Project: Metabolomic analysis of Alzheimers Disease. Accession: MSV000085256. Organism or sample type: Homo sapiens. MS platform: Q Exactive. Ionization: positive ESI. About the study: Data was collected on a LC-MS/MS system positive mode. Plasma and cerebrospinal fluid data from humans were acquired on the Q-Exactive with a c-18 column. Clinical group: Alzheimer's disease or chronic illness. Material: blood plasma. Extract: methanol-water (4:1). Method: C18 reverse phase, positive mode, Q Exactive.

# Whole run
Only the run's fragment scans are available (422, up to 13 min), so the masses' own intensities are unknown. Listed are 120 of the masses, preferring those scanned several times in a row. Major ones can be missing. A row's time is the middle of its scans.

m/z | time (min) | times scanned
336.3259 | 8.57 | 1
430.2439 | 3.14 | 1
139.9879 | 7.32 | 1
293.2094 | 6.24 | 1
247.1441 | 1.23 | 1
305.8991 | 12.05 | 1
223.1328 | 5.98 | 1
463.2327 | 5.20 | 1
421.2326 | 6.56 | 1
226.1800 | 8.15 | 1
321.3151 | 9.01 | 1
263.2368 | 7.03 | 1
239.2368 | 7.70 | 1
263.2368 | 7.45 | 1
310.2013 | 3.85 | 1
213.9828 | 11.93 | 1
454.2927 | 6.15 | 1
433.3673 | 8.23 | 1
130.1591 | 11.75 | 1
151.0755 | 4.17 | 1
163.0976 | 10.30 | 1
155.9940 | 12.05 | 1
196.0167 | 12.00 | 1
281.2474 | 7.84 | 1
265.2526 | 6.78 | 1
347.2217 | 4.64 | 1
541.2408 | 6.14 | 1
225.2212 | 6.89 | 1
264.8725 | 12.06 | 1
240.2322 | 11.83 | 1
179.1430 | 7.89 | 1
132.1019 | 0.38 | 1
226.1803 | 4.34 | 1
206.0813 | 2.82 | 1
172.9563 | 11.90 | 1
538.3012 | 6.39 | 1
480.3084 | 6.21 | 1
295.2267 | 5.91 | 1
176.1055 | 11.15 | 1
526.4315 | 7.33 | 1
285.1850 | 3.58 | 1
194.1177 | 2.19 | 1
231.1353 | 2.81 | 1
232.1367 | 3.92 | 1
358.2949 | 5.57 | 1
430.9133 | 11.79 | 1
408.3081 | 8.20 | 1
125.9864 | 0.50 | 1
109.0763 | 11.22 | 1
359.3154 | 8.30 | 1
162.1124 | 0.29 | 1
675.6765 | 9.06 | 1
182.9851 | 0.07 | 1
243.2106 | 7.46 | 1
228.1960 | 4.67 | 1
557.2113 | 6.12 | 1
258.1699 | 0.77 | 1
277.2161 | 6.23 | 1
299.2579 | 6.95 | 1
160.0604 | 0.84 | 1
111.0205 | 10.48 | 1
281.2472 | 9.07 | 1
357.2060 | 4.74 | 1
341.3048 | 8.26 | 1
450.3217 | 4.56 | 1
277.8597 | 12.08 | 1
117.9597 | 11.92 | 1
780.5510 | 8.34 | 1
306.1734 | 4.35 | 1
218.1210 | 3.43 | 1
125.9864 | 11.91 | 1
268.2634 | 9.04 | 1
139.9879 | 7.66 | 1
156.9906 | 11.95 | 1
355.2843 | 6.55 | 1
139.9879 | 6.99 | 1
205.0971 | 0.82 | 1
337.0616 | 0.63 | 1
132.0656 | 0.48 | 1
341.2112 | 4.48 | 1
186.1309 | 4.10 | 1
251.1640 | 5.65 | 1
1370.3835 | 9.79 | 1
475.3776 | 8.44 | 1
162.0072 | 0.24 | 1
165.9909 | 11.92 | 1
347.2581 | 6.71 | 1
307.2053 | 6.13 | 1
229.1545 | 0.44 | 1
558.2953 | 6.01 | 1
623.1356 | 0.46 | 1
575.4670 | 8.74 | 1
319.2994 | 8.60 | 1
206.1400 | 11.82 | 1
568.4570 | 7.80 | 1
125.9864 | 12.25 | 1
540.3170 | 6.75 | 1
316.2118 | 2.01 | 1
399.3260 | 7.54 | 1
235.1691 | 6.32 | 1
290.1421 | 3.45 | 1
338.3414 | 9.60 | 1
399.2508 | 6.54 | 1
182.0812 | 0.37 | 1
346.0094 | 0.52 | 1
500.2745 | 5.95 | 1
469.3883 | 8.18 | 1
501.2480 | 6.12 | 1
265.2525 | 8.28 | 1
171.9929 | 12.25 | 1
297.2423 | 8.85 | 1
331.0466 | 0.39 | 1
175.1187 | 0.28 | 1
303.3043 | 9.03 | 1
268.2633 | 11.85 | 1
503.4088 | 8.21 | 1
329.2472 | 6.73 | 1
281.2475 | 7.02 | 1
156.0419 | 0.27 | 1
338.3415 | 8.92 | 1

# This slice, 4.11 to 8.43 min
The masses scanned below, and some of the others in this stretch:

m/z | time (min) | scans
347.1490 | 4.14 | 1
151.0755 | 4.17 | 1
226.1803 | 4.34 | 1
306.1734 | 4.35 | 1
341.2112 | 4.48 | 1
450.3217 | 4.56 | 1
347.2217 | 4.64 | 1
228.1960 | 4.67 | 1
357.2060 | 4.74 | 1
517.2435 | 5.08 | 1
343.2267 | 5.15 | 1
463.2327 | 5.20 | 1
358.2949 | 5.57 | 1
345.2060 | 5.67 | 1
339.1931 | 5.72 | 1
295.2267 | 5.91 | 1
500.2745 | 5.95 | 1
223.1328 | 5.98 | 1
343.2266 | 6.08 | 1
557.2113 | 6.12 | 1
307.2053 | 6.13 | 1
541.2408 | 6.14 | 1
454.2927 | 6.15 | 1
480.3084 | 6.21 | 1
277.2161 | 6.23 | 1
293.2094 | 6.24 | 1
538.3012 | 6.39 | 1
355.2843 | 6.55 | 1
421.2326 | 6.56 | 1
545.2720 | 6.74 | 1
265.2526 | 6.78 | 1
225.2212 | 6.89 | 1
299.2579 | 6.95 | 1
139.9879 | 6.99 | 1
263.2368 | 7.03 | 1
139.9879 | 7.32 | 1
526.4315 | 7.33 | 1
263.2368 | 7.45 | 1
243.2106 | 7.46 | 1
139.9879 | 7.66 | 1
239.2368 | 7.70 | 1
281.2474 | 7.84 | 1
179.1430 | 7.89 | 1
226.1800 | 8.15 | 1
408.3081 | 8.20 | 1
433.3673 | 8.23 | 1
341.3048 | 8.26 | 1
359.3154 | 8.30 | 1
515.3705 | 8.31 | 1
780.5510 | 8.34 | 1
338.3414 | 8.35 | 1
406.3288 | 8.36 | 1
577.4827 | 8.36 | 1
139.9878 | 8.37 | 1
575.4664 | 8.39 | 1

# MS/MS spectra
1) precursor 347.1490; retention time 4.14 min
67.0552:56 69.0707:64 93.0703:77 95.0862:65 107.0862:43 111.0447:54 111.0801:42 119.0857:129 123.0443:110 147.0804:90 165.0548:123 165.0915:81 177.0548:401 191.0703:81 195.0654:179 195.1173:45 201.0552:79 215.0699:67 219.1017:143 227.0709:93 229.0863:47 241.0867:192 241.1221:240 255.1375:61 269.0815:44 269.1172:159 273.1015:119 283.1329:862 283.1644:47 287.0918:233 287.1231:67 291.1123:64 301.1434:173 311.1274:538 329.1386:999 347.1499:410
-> Likely formula C19H22O6 ([M+H]+, ion C19H23O6+).
Fragment ions:
  m/z 347.1499 C19H23O6+ (precursor)
  m/z 329.1386 C19H21O5+
  m/z 287.0918 C16H15O5+
  m/z 283.1329 C18H19O3+
  m/z 269.1172 C17H17O3+
  m/z 269.0815 C16H13O4+
  m/z 241.1221 C16H17O2+
  m/z 241.0867 C15H13O3+
  m/z 229.0863 C14H13O3+
  m/z 227.0709 C14H11O3+
  m/z 219.1017 C13H15O3+
  m/z 201.0552 C12H9O3+
  m/z 195.1173 C15H15+
  m/z 195.0654 C10H11O4+
  m/z 191.0703 C11H11O3+
  m/z 177.0548 C10H9O3+
  m/z 165.0915 C10H13O2+
  m/z 165.0548 C9H9O3+
  m/z 147.0804 C10H11O+
  m/z 123.0443 C7H7O2+
  m/z 119.0857 C9H11+
  m/z 111.0801 C7H11O+
  m/z 111.0447 C6H7O2+
  m/z 107.0862 C8H11+
  m/z 95.0862 C7H11+
  m/z 93.0703 C7H9+
  m/z 69.0707 C5H9+
  m/z 67.0552 C5H7+
Candidates for C19H22O6 [M+H]+, with the chance of each:
  CC1(C)Oc2cc(CCC(=O)O)cc(O)c2C2C=C(C(=O)O)CCC21 0.23
  C=C(C)C1CCC(C(=O)O)=CC1c1c(O)cc(CCC(=O)O)cc1O 0.14
  C=C(C)C1CCC(C)=CC1c1c(O)cc(CC(=O)O)c(C(=O)O)c1O 0.07
  other 0.56

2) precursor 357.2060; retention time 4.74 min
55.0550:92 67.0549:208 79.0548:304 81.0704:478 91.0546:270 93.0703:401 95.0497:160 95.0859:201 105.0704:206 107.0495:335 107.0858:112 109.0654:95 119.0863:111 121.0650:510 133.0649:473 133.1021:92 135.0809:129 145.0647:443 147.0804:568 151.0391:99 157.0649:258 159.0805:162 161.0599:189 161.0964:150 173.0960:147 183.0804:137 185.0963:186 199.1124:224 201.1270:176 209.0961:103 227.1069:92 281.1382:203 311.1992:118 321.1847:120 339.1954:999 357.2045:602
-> Small ions: 159.0805 C11H11O+, 157.0649 C11H9O+, 151.0391 C8H7O3+, 147.0804 C10H11O+, 135.0809 C9H11O+, 133.1021 C10H13+, 133.0649 C9H9O+, 121.0650 C8H9O+, 119.0863 C9H11+, 109.0654 C7H9O+, 107.0858 C8H11+, 107.0495 C7H7O+, 105.0704 C8H9+, 95.0859 C7H11+, 95.0497 C6H7O+, 93.0703 C7H9+, 91.0546 C7H7+, 81.0704 C6H9+, 79.0548 C6H7+, 67.0549 C5H7+. Commonly read as 91.0546 (benzyl or tropylium), though other structures fit.

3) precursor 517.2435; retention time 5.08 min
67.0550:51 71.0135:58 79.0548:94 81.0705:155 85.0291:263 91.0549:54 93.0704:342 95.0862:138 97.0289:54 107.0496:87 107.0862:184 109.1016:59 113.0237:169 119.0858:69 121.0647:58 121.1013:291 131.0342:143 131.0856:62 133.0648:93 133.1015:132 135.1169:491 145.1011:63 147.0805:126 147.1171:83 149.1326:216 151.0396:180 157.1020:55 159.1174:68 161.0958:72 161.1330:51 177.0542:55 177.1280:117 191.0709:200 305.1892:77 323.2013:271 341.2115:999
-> Tentative formulas, best first: C28H37O9+ 0.86. Under C28H37O9+: assigned ions: 341.2115 C22H29O3+, 323.2013 C22H27O2+, 191.0709 C11H11O3+, 177.1280 C12H17O+, 177.0542 C10H9O3+, 161.1330 C12H17+, 161.0958 C11H13O+, 159.1174 C12H15+, 157.1020 C12H13+, 151.0396 C8H7O3+, 149.1326 C11H17+, 147.1171 C11H15+, 147.0805 C10H11O+, 145.1011 C11H13+, 135.1169 C10H15+, 133.1015 C10H13+, 133.0648 C9H9O+, 131.0856 C10H11+, 131.0342 C5H7O4+, 121.1013 C9H13+, 121.0647 C8H9O+, 119.0858 C9H11+, 113.0237 C5H5O3+, 109.1016 C8H13+, 107.0862 C8H11+, 107.0496 C7H7O+, 97.0289 C5H5O2+, 95.0862 C7H11+, 93.0704 C7H9+, 91.0549 C7H7+, 85.0291 C4H5O2+, 81.0705 C6H9+, 79.0548 C6H7+, 71.0135 C3H3O2+, 67.0550 C5H7+. Mass differences fit C6H8O6 to 341.2115.

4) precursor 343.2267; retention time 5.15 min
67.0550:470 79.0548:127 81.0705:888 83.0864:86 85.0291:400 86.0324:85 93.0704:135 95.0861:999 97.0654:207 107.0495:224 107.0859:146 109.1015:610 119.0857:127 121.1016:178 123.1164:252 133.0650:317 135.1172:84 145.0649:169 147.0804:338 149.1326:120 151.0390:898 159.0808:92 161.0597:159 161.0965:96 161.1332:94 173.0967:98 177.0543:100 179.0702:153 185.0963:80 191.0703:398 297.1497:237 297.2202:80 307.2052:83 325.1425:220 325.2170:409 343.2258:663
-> Mass differences fit H2O to 325.2170. Small ions: 161.1332 C12H17+, 149.1326 C11H17+, 147.0804 C10H11O+, 145.0649 C10H9O+, 135.1172 C10H15+, 121.1016 C9H13+, 119.0857 C9H11+, 109.1015 C8H13+, 107.0859 C8H11+, 107.0495 C7H7O+, 97.0654 C6H9O+, 95.0861 C7H11+, 93.0704 C7H9+, 85.0291 C4H5O2+, 81.0705 C6H9+, 79.0548 C6H7+.

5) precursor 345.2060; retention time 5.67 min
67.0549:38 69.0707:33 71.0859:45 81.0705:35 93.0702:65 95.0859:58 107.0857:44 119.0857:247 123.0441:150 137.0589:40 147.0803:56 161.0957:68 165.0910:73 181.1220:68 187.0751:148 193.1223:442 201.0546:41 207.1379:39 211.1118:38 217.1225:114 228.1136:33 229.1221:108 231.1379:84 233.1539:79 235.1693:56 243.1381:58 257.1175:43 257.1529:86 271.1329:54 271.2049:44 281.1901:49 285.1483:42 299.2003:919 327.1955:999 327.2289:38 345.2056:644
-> [M+H]+ of C21H28O4; best candidate, uncertain: 11-Nor-9-carboxy-.DELTA.9-THC, CCCCCc1cc(O)c2c(c1)OC(C)(C)C1CCC(C(=O)O)=CC21.

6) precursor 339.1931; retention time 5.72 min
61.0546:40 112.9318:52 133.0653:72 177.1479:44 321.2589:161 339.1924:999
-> Composition C20H28NaO3+; not identified further. This scan alone may not settle the call.

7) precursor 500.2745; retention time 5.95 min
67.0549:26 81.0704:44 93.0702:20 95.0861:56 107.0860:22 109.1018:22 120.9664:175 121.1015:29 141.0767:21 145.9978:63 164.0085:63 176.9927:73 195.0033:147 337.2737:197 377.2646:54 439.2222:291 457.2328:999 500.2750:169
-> Tentatively the lipid LPE 18:2 (C23H44NO7P, [M+Na]+).
Fragment ions:
  m/z 500.2750 C23H44NNaO7P+ (precursor)
  m/z 457.2328 C21H39NaO7P+
  m/z 439.2222 C21H37NaO6P+
  m/z 195.0033 C3H9NaO6P+
  m/z 176.9927 C3H7NaO5P+
  m/z 164.0085 C2H8NNaO4P+
  m/z 145.9978 C2H6NNaO3P+
  m/z 95.0861 C7H11+
  m/z 81.0704 C6H9+

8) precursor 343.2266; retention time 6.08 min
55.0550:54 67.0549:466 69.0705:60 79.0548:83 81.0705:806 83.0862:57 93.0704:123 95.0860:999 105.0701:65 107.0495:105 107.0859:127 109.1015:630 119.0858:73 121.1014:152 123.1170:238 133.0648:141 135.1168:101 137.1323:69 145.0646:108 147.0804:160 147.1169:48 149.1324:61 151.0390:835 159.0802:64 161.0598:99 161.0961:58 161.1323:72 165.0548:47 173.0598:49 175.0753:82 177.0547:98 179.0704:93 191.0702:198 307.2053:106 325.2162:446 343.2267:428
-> [M+H]+ of C22H30O3. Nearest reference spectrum 2-Hydroxy-6-[(8Z,11Z)-8,11,14-pentadecatrien-1-yl]benzoic acid, C=CCC=CCC=CCCCCCCCc1cccc(O)c1C(=O)O; the fit is partial, so an isomer is as likely. Chain, branch and double-bond positions are not determined.
Fragment ions:
  m/z 343.2267 C22H31O3+ (precursor)
  m/z 191.0702 C11H11O3+
  m/z 179.0704 C10H11O3+
  m/z 177.0547 C10H9O3+
  m/z 175.0753 C11H11O2+
  m/z 173.0598 C11H9O2+
  m/z 165.0548 C9H9O3+
  m/z 161.1323 C12H17+
  m/z 161.0961 C11H13O+
  m/z 161.0598 C10H9O2+
  m/z 159.0802 C11H11O+
  m/z 151.0390 C8H7O3+
  m/z 147.0804 C10H11O+
  m/z 145.0646 C10H9O+
  m/z 135.1168 C10H15+
  m/z 133.0648 C9H9O+
  m/z 123.1170 C9H15+
  m/z 121.1014 C9H13+
  m/z 119.0858 C9H11+
  m/z 109.1015 C8H13+
  m/z 107.0859 C8H11+
  m/z 107.0495 C7H7O+
  m/z 105.0701 C8H9+
  m/z 95.0860 C7H11+
  m/z 93.0704 C7H9+
  m/z 81.0705 C6H9+
  m/z 79.0548 C6H7+

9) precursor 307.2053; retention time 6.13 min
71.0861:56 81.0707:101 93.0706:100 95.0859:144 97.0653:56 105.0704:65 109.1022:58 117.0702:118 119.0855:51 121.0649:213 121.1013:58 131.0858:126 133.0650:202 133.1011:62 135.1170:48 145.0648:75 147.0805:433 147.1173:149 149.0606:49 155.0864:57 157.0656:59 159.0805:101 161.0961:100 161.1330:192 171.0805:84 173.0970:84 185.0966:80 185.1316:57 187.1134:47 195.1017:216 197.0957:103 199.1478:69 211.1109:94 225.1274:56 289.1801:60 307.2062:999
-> Comes out with scan 8, and together they fit one molecule, C22H30O3, as [M+H]+ there and [M+H-2H2O]+ here. So this ion is probably C22H27O+.
Fragment ions:
  m/z 307.2062 C22H27O+ (precursor)
  m/z 225.1274 C16H17O+
  m/z 199.1478 C15H19+
  m/z 185.0966 C13H13O+
  m/z 173.0970 C12H13O+
  m/z 171.0805 C12H11O+
  m/z 161.1330 C12H17+
  m/z 161.0961 C11H13O+
  m/z 159.0805 C11H11O+
  m/z 157.0656 C11H9O+
  m/z 155.0864 C12H11+
  m/z 147.1173 C11H15+
  m/z 147.0805 C10H11O+
  m/z 145.0648 C10H9O+
  m/z 135.1170 C10H15+
  m/z 133.1011 C10H13+
  m/z 133.0650 C9H9O+
  m/z 131.0858 C10H11+
  m/z 121.1013 C9H13+
  m/z 121.0649 C8H9O+
  m/z 119.0855 C9H11+
  m/z 117.0702 C9H9+
  m/z 109.1022 C8H13+
  m/z 105.0704 C8H9+
  m/z 97.0653 C6H9O+
  m/z 95.0859 C7H11+
  m/z 93.0706 C7H9+
  m/z 81.0707 C6H9+
  m/z 71.0861 C5H11+

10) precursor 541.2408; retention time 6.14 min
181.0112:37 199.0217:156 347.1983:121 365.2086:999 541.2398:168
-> Likely formula C28H38O9 ([M+Na]+, ion C28H38NaO9+).

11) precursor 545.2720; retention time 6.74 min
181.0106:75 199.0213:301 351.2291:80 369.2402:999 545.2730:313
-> Likely formula C28H42O9 ([M+Na]+, ion C28H42NaO9+).
Fragment ions:
  m/z 545.2730 C28H42NaO9+ (precursor)
  m/z 369.2402 C22H34NaO3+
  m/z 199.0213 C6H8NaO6+
  m/z 181.0106 C6H6NaO5+

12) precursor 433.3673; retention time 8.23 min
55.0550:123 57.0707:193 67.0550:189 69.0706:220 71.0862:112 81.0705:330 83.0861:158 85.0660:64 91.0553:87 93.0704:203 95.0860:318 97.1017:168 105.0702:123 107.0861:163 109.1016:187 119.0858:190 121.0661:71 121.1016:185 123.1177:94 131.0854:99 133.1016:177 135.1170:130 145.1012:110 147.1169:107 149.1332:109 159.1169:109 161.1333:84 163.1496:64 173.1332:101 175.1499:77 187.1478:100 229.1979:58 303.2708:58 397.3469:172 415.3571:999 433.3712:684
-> Composition C28H49O3+; not identified further.
Fragment ions:
  m/z 433.3712 C28H49O3+ (precursor)
  m/z 397.3469 C28H45O+
  m/z 187.1478 C14H19+
  m/z 173.1332 C13H17+
  m/z 163.1496 C12H19+
  m/z 161.1333 C12H17+
  m/z 159.1169 C12H15+
  m/z 149.1332 C11H17+
  m/z 147.1169 C11H15+
  m/z 145.1012 C11H13+
  m/z 135.1170 C10H15+
  m/z 133.1016 C10H13+
  m/z 131.0854 C10H11+
  m/z 123.1177 C9H15+
  m/z 121.1016 C9H13+
  m/z 121.0661 C8H9O+
  m/z 119.0858 C9H11+
  m/z 109.1016 C8H13+
  m/z 107.0861 C8H11+
  m/z 105.0702 C8H9+
  m/z 97.1017 C7H13+
  m/z 95.0860 C7H11+
  m/z 93.0704 C7H9+
  m/z 91.0553 C7H7+
  m/z 85.0660 C5H9O+
  m/z 83.0861 C6H11+
  m/z 81.0705 C6H9+
  m/z 71.0862 C5H11+
  m/z 69.0706 C5H9+
  m/z 67.0550 C5H7+
  m/z 57.0707 C4H9+
  m/z 55.0550 C4H7+

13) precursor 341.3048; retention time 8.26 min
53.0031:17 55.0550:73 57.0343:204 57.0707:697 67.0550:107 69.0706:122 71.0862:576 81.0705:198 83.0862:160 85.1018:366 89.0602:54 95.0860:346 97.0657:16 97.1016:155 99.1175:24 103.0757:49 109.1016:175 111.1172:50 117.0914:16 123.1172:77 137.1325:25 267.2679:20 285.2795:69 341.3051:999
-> Likely the lipid MG 18:0 (C21H42O4, [M+H-H2O]+).
Fragment ions:
  m/z 341.3051 C21H41O3+ (precursor)
  m/z 285.2795 C18H37O2+
  m/z 123.1172 C9H15+
  m/z 111.1172 C8H15+
  m/z 109.1016 C8H13+
  m/z 103.0757 C5H11O2+
  m/z 97.1016 C7H13+
  m/z 95.0860 C7H11+
  m/z 85.1018 C6H13+
  m/z 83.0862 C6H11+
  m/z 81.0705 C6H9+
  m/z 71.0862 C5H11+
  m/z 69.0706 C5H9+
  m/z 67.0550 C5H7+
  m/z 57.0707 C4H9+
  m/z 57.0343 C3H5O+
  m/z 55.0550 C4H7+

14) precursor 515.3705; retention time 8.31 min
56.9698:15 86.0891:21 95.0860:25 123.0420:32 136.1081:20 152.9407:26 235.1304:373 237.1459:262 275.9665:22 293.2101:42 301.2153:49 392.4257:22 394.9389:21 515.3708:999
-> Small ions: 95.0860 C7H11+.

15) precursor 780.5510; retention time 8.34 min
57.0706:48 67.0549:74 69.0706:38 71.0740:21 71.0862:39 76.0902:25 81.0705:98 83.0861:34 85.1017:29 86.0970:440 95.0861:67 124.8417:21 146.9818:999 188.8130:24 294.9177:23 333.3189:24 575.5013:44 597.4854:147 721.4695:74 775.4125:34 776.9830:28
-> Likely formula C42H80NO8P ([M+Na]+, ion C42H80NNaO8P+).
Fragment ions:
  m/z 575.5013 C35H68NaO4+
  m/z 146.9818 C2H5NaO4P+
  m/z 95.0861 C7H11+
  m/z 86.0970 C5H12N+
  m/z 81.0705 C6H9+
  m/z 67.0549 C5H7+
  m/z 57.0706 C4H9+

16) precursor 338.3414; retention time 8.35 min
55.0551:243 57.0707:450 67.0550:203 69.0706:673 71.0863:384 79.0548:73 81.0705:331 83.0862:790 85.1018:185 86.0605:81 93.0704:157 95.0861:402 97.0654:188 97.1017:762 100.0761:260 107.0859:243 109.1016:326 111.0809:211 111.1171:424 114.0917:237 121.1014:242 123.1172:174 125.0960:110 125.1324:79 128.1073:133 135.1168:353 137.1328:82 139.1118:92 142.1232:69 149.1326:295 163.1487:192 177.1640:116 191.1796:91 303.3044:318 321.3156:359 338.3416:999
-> Likely formula C22H43NO ([M+H]+, ion C22H44NO+).
Fragment ions:
  m/z 338.3416 C22H44NO+ (precursor)
  m/z 321.3156 C22H41O+
  m/z 177.1640 C13H21+
  m/z 163.1487 C12H19+
  m/z 149.1326 C11H17+
  m/z 142.1232 C8H16NO+
  m/z 139.1118 C9H15O+
  m/z 137.1328 C10H17+
  m/z 135.1168 C10H15+
  m/z 128.1073 C7H14NO+
  m/z 125.1324 C9H17+
  m/z 125.0960 C8H13O+
  m/z 123.1172 C9H15+
  m/z 121.1014 C9H13+
  m/z 114.0917 C6H12NO+
  m/z 111.1171 C8H15+
  m/z 111.0809 C7H11O+
  m/z 109.1016 C8H13+
  m/z 107.0859 C8H11+
  m/z 100.0761 C5H10NO+
  m/z 97.1017 C7H13+
  m/z 97.0654 C6H9O+
  m/z 95.0861 C7H11+
  m/z 93.0704 C7H9+
  m/z 86.0605 C4H8NO+
  m/z 85.1018 C6H13+
  m/z 83.0862 C6H11+
  m/z 81.0705 C6H9+
  m/z 79.0548 C6H7+
  m/z 71.0863 C5H11+
  m/z 69.0706 C5H9+
  m/z 67.0550 C5H7+
  m/z 57.0707 C4H9+
  m/z 55.0551 C4H7+

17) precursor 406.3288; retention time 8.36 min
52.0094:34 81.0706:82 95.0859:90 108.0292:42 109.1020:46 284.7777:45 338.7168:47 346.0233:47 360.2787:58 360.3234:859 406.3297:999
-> Composition C23H45NNaO3+; not identified further. Another ion of the same compound would help confirm this.

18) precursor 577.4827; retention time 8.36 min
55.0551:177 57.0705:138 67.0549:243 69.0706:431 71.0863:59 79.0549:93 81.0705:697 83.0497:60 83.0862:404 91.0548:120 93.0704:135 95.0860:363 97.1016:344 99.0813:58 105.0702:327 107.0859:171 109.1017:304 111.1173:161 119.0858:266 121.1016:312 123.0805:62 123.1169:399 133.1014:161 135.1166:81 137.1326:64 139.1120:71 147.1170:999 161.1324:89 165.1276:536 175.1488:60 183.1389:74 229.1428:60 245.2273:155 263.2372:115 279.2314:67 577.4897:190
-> Tentative formulas, best first: C36H65O5+ 0.89. Under C36H65O5+: assigned ions: 263.2372 C18H31O+, 245.2273 C18H29+, 183.1389 C11H19O2+, 175.1488 C13H19+, 165.1276 C11H17O+, 161.1324 C12H17+, 147.1170 C11H15+, 139.1120 C9H15O+, 137.1326 C10H17+, 135.1166 C10H15+, 133.1014 C10H13+, 123.1169 C9H15+, 123.0805 C8H11O+, 121.1016 C9H13+, 119.0858 C9H11+, 111.1173 C8H15+, 109.1017 C8H13+, 107.0859 C8H11+, 105.0702 C8H9+, 99.0813 C6H11O+, 97.1016 C7H13+, 95.0860 C7H11+, 93.0704 C7H9+, 91.0548 C7H7+, 83.0862 C6H11+, 83.0497 C5H7O+, 81.0705 C6H9+, 79.0549 C6H7+, 71.0863 C5H11+, 69.0706 C5H9+, 67.0549 C5H7+, 57.0705 C4H9+, 55.0551 C4H7+.

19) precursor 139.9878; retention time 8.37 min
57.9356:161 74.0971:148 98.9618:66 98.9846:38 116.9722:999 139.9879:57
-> Reads as inorganic or metal-containing ion.

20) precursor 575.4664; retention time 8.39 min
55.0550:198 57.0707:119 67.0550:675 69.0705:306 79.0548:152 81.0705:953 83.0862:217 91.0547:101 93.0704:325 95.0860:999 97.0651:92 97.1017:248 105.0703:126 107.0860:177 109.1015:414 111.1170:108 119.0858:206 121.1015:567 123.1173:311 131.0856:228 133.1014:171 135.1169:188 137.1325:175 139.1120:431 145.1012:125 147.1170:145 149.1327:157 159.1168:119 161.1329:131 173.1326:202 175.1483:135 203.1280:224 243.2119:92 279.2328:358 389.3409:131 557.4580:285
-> Tentative composition C36H63O5+.
Fragment ions:
  m/z 557.4580 C36H61O4+
  m/z 279.2328 C18H31O2+
  m/z 243.2119 C18H27+
  m/z 203.1280 C10H19O4+
  m/z 175.1483 C13H19+
  m/z 173.1326 C13H17+
  m/z 161.1329 C12H17+
  m/z 159.1168 C12H15+
  m/z 149.1327 C11H17+
  m/z 147.1170 C11H15+
  m/z 145.1012 C11H13+
  m/z 139.1120 C9H15O+
  m/z 137.1325 C10H17+
  m/z 135.1169 C10H15+
  m/z 133.1014 C10H13+
  m/z 131.0856 C10H11+
  m/z 123.1173 C9H15+
  m/z 121.1015 C9H13+
  m/z 119.0858 C9H11+
  m/z 111.1170 C8H15+
  m/z 109.1015 C8H13+
  m/z 107.0860 C8H11+
  m/z 105.0703 C8H9+
  m/z 97.1017 C7H13+
  m/z 97.0651 C6H9O+
  m/z 95.0860 C7H11+
  m/z 93.0704 C7H9+
  m/z 91.0547 C7H7+
  m/z 83.0862 C6H11+
  m/z 81.0705 C6H9+
  m/z 79.0548 C6H7+
  m/z 69.0705 C5H9+
  m/z 67.0550 C5H7+
  m/z 57.0707 C4H9+
  m/z 55.0550 C4H7+

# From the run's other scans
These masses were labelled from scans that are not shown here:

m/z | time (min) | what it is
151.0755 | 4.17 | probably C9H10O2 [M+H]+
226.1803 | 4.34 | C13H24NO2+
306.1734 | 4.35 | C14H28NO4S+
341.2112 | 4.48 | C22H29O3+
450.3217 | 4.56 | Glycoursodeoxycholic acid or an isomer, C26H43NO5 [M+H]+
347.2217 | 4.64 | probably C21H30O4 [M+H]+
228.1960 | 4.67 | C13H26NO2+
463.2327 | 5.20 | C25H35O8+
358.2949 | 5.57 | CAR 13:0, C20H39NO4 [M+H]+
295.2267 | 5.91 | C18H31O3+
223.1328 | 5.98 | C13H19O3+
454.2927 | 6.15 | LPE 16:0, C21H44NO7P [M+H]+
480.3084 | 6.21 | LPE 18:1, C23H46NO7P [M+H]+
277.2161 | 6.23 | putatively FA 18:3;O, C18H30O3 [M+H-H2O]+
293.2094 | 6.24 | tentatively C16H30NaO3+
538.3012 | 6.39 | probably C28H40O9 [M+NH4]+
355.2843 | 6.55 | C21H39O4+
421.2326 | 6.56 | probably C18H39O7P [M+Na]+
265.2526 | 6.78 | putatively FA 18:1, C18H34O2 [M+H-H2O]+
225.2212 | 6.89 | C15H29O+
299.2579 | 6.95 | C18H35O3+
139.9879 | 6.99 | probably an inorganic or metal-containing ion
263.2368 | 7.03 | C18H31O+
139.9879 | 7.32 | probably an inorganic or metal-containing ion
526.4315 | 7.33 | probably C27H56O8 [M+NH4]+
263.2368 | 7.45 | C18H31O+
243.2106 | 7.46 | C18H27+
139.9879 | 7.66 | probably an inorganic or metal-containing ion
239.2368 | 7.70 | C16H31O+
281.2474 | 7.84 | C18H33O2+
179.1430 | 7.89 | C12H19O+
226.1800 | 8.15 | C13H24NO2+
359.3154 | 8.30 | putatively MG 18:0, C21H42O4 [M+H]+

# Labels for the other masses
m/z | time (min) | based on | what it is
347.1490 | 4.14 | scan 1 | probably C19H22O6 [M+H]+
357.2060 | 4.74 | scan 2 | unknown
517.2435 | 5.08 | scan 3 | unknown
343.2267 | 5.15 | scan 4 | unknown
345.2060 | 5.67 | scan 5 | tentatively 11-Nor-9-carboxy-.DELTA.9-THC, C21H28O4 [M+H]+
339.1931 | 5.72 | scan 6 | probably C20H28NaO3+
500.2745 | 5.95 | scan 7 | tentatively LPE 18:2, C23H44NO7P [M+Na]+
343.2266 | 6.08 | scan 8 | tentatively 2-Hydroxy-6-[(8Z,11Z)-8,11,14-pentadecatrien-1-yl]benzoic acid or an isomer, C22H30O3 [M+H]+
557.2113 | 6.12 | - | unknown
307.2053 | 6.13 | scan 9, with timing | probably [M+H-2H2O]+ of the molecule that gives 343.2266 (C22H30O3)
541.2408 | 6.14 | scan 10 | probably C28H38O9 [M+Na]+
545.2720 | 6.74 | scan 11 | probably C28H42O9 [M+Na]+
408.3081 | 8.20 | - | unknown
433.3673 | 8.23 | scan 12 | C28H49O3+
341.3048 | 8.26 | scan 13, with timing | probably [M+H-H2O]+ of the molecule that gives 359.3154 (putatively MG 18:0)
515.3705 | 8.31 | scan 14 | unknown
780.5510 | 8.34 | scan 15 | probably C42H80NO8P [M+Na]+
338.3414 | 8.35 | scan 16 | probably C22H43NO [M+H]+
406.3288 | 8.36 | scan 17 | probably C23H45NNaO3+
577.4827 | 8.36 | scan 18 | unknown
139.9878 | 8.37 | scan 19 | probably an inorganic or metal-containing ion
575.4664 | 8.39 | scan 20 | tentatively C36H63O5+

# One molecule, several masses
- At 6.08 min, 2 masses probably come from one molecule, tentatively 2-Hydroxy-6-[(8Z,11Z)-8,11,14-pentadecatrien-1-yl]benzoic acid or an isomer (C22H30O3): 343.2266 [M+H]+ and 307.2053 [M+H-2H2O]+.
- At 8.30 min, 2 masses probably come from one molecule, putatively MG 18:0 (C21H42O4): 359.3154 [M+H]+ and 341.3048 [M+H-H2O]+.